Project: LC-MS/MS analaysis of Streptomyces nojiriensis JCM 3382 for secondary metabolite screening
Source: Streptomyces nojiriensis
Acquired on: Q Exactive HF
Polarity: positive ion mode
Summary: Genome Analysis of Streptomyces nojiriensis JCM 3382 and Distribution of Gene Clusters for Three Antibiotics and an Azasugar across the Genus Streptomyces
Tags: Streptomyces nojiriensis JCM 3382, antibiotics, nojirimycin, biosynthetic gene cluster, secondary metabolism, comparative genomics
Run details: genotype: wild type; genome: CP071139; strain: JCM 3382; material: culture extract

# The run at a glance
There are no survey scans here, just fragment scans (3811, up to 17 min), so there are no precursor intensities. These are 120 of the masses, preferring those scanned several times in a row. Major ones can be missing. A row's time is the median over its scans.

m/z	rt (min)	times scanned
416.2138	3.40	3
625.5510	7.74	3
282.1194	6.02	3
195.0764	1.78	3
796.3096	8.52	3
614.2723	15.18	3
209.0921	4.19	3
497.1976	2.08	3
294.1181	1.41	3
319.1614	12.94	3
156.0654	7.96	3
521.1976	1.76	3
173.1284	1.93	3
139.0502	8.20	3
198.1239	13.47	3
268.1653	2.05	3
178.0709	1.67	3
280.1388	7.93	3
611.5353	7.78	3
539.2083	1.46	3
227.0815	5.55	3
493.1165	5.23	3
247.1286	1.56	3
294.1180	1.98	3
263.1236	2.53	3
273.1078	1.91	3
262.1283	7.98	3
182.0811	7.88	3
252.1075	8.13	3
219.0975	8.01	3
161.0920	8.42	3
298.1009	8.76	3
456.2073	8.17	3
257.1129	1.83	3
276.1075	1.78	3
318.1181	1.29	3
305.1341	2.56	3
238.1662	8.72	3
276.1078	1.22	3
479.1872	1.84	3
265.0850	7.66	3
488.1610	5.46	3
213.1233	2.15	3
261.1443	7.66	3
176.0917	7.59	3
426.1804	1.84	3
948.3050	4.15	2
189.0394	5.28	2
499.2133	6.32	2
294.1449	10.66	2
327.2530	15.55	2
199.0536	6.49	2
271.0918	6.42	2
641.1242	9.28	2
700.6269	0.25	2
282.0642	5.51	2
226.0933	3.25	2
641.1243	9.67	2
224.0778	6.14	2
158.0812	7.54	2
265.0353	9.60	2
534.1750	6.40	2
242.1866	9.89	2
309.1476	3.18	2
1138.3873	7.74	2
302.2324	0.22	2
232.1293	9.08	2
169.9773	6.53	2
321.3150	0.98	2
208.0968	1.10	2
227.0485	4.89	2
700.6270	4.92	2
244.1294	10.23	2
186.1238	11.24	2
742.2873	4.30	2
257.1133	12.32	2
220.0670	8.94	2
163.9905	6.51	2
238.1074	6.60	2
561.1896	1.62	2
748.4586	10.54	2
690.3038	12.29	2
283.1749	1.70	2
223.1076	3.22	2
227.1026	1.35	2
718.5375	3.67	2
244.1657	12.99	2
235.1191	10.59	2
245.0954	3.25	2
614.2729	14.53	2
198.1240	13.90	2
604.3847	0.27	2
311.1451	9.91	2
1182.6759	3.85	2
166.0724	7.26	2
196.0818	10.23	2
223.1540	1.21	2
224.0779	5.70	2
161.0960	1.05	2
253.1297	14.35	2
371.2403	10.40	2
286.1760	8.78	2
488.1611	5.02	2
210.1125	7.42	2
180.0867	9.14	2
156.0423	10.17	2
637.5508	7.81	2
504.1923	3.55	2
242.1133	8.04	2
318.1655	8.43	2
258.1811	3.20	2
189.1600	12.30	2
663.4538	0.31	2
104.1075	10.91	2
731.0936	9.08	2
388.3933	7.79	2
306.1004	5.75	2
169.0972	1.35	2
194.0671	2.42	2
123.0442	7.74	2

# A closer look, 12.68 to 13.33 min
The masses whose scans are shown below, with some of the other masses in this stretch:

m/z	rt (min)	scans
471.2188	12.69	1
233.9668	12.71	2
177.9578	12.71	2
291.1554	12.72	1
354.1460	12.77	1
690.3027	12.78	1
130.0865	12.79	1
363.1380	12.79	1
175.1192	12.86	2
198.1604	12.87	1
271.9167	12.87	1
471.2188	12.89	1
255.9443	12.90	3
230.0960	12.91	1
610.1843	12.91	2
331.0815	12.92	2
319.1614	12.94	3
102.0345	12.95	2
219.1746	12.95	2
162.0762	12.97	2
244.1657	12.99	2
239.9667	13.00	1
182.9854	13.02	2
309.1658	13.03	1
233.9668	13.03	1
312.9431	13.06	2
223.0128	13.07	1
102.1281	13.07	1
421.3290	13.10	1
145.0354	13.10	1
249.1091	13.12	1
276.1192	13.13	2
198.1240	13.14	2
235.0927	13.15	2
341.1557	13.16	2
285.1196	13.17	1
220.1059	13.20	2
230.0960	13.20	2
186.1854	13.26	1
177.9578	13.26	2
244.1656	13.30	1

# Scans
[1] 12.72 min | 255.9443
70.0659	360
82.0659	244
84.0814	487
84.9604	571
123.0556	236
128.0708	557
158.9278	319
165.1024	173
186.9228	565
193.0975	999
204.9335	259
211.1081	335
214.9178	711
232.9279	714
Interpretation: Unknown.

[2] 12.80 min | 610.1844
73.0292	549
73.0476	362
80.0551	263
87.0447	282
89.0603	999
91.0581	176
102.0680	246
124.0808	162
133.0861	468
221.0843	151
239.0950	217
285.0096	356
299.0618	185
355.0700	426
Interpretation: Small ions: 133.0861 C6H13O3+, 89.0603 C4H9O2+, 87.0447 C4H7O2+.

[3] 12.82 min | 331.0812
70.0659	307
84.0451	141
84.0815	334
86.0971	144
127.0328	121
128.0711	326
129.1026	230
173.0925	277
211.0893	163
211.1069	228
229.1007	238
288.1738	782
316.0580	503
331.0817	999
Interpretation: Small ions: 173.0925 C7H13N2O3+, 129.1026 C6H13N2O+, 128.0711 C6H10NO2+, 86.0971 C5H12N+, 84.0815 C5H10N+.

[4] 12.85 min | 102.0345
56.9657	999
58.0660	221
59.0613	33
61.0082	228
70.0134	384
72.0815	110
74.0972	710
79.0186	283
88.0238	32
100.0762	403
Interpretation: No confident match or formula.

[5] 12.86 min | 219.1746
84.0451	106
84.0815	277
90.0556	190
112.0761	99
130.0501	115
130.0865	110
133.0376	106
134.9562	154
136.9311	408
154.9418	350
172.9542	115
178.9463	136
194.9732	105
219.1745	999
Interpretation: No confident match or formula.

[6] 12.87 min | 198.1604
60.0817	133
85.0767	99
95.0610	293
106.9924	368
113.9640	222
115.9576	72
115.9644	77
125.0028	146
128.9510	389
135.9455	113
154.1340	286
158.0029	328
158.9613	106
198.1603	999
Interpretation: Tentative composition C10H20N3O+. The call may need more than this one scan.

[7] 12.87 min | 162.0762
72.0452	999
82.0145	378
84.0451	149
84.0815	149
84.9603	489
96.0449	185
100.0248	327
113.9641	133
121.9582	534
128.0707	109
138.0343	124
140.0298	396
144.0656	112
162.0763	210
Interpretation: Likely formula C6H11NO4 ([M+H]+, ion C6H12NO4+).

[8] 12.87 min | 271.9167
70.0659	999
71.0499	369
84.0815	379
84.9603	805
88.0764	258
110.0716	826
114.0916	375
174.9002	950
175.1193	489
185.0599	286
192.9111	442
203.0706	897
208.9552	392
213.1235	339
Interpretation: Not annotated.

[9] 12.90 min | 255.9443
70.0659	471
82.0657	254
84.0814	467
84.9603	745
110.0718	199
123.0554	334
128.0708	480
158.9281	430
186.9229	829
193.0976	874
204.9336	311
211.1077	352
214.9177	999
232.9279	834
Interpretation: No annotation.

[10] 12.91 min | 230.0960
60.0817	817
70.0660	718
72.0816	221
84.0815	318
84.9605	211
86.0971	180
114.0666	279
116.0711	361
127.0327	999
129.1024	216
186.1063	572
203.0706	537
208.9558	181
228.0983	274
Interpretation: Tentative composition C9H16N3O2S+.

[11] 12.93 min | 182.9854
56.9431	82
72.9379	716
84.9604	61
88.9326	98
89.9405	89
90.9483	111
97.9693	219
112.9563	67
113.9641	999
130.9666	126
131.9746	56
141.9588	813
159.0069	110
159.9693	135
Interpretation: Reads as inorganic or metal-containing ion.

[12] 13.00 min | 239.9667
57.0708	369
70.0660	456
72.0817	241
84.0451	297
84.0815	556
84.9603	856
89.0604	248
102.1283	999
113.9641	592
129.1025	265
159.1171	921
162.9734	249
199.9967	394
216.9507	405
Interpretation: No annotation.

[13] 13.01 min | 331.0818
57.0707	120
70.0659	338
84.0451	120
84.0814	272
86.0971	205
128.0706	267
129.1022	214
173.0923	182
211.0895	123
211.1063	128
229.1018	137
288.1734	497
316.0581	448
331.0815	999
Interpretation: Small ions: 173.0923 C7H13N2O3+, 129.1022 C6H13N2O+, 128.0706 C6H10NO2+, 86.0971 C5H12N+, 84.0814 C5H10N+.

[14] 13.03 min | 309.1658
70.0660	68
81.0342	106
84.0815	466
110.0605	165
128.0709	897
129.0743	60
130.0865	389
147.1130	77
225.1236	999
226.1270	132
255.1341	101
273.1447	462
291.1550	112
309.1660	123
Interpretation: [M+H]+, C12H24N2O7, NC(CCCCNCC(=O)C(O)C(O)C(O)CO)C(=O)O, fructosyl-lysine [level 2]. (Organic acids and derivatives > Carboxylic acids and derivatives)

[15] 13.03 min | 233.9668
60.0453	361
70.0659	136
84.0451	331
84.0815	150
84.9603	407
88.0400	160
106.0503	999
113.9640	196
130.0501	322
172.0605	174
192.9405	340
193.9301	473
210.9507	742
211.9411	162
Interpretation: Unknown.

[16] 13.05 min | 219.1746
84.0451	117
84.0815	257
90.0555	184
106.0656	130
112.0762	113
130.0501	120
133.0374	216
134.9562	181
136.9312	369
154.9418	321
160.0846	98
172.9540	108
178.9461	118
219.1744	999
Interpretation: No annotation.

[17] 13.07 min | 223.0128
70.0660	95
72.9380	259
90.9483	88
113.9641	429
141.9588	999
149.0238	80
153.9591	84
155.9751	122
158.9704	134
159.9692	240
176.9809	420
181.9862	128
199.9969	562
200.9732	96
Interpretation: Reads as inorganic or metal-containing ion.

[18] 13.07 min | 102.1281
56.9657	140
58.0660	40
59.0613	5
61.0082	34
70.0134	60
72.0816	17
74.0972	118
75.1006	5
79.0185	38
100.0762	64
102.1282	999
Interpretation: Tentative composition C6H16N+. The call may need more than this one scan.

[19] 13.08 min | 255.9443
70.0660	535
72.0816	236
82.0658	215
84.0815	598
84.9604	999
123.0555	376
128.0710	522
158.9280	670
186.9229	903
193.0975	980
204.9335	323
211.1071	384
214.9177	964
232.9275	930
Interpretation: No confident match or formula.

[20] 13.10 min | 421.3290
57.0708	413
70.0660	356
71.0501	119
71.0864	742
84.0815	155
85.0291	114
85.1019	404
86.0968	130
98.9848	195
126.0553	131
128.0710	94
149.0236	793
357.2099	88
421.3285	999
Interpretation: Small ions: 126.0553 C6H8NO2+, 86.0968 C5H12N+, 85.1019 C6H13+, 85.0291 C4H5O2+, 84.0815 C5H10N+.

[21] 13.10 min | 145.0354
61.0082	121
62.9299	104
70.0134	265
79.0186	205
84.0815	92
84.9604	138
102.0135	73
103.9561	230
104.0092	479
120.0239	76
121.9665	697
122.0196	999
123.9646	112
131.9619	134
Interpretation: Unknown.

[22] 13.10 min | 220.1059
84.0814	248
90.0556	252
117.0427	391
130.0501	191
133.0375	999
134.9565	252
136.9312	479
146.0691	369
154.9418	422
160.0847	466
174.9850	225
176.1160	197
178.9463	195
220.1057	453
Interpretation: Tentative composition C9H15N3NaO2+. Another ion of the same compound would help confirm this.

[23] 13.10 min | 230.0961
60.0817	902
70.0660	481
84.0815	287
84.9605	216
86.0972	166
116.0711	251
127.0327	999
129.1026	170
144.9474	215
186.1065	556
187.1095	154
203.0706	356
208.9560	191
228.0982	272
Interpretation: Tentative composition C9H16N3O2S+.

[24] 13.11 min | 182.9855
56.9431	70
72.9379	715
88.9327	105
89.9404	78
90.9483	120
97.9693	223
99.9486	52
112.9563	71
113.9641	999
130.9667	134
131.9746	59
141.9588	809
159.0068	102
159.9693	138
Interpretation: Reads as inorganic or metal-containing ion.

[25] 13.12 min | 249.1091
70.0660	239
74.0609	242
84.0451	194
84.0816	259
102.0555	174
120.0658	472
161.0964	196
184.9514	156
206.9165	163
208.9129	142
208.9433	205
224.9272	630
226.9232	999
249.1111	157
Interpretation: Tentative composition C9H17N2O6+. Much of the strong signal is not assigned to this ion.

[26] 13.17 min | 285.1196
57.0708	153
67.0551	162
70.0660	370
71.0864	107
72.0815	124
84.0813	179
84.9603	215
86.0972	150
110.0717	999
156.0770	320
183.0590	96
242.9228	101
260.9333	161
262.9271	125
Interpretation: Likely formula C11H16N4O5 ([M+H]+, ion C11H17N4O5+). Likely class: Carboxylic acids and derivatives.
Candidates for C11H16N4O5 [M+H]+, with the chance of each:
0.12 gamma-Glu-His, NC(CCC(=O)NC(Cc1cnc[nH]1)C(=O)O)C(=O)O
0.88 not listed

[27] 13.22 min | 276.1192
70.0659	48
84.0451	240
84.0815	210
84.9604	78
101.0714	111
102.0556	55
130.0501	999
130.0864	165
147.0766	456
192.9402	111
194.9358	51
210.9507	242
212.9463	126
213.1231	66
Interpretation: Ion formula C10H18N3O6+; adduct and structure open. Likely class: Carboxylic acids and derivatives.

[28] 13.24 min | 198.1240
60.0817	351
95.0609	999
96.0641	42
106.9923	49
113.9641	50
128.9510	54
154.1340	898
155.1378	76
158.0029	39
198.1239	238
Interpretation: Likely Hercynine, C[N+](C)(C)C(Cc1cnc[nH]1)C(=O)[O-] (C9H15N3O2, [M+H]+).
Candidates for C9H15N3O2 [M+H]+, with the chance of each:
0.75 Hercynine, C[N+](C)(C)C(Cc1cnc[nH]1)C(=O)[O-]
0.25 not listed

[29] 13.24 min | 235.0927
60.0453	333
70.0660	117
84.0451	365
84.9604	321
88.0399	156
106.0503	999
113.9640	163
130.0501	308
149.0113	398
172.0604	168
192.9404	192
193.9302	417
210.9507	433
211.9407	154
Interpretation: [M+H]+ of C8H14N2O6; best candidate, uncertain: NC(CCC(=O)NC(CO)C(=O)O)C(=O)O. Likely class: Carboxylic acids and derivatives.
Candidates for C8H14N2O6 [M+H]+, with the chance of each:
0.59 NC(CCC(=O)NC(CO)C(=O)O)C(=O)O
0.41 not listed

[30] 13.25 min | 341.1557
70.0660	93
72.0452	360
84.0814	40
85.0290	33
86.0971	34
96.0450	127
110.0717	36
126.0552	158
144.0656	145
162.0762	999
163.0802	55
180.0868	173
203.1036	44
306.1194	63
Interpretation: Likely formula C12H24N2O9 ([M+H]+, ion C12H25N2O9+).

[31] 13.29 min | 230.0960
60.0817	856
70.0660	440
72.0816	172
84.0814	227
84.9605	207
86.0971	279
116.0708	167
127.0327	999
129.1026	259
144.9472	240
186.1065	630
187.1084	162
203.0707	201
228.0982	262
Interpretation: Ion formula C9H16N3O2S+; adduct and structure open.

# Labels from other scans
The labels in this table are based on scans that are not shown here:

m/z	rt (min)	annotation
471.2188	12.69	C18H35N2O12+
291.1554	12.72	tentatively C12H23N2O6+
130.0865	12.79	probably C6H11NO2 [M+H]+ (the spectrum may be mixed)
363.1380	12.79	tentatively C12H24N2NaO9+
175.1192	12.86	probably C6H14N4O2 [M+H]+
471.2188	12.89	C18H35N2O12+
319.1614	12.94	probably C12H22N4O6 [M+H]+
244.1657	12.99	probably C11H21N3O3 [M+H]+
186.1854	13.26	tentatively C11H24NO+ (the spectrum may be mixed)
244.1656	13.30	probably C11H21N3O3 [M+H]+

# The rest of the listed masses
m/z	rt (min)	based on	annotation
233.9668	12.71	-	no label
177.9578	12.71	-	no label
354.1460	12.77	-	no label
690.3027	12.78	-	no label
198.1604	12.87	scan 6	tentatively C10H20N3O+
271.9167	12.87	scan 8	no label
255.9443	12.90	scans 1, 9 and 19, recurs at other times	no label (perhaps background, or a peak's tail)
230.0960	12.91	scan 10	tentatively C9H16N3O2S+
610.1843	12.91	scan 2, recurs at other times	no label (perhaps background, or a peak's tail)
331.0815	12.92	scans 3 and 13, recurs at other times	no label (perhaps background, or a peak's tail)
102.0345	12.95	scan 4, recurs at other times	no label (perhaps background, or a peak's tail)
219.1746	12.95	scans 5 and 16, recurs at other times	no label (perhaps background, or a peak's tail)
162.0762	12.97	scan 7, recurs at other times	probably C6H11NO4 [M+H]+ (perhaps background, or a peak's tail)
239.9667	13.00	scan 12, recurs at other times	no label (perhaps background, or a peak's tail)
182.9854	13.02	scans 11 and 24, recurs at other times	probably an inorganic or metal-containing ion (perhaps background, or a peak's tail)
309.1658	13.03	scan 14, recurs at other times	putatively fructosyl-lysine, C12H24N2O7 [M+H]+ (perhaps background, or a peak's tail)
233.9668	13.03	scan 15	no label
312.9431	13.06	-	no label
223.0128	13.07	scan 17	probably an inorganic or metal-containing ion
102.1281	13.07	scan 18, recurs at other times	tentatively C6H16N+ (perhaps background, or a peak's tail)
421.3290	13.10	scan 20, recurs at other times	no label (perhaps background, or a peak's tail)
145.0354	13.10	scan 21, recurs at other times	no label (perhaps background, or a peak's tail)
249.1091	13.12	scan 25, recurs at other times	tentatively C9H17N2O6+ (the spectrum may be mixed) (perhaps background, or a peak's tail)
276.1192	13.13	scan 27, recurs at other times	C10H18N3O6+ (perhaps background, or a peak's tail)
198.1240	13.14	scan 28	likely Hercynine, C9H15N3O2 [M+H]+
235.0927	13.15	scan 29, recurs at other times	tentatively NC(CCC(=O)NC(CO)C(=O)O)C(=O)O, C8H14N2O6 [M+H]+ (perhaps background, or a peak's tail)
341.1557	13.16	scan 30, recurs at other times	probably C12H24N2O9 [M+H]+ (perhaps background, or a peak's tail)
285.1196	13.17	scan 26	probably C11H16N4O5 [M+H]+
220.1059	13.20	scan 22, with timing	probably [M+Na]+ of the molecule that gives 198.1240 (likely Hercynine)
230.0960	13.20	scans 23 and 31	tentatively C9H16N3O2S+
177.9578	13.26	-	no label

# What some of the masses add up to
- At 13.14 min, 2 masses probably come from one molecule, likely Hercynine (C9H15N3O2): 198.1240 [M+H]+ and 220.1059 [M+Na]+.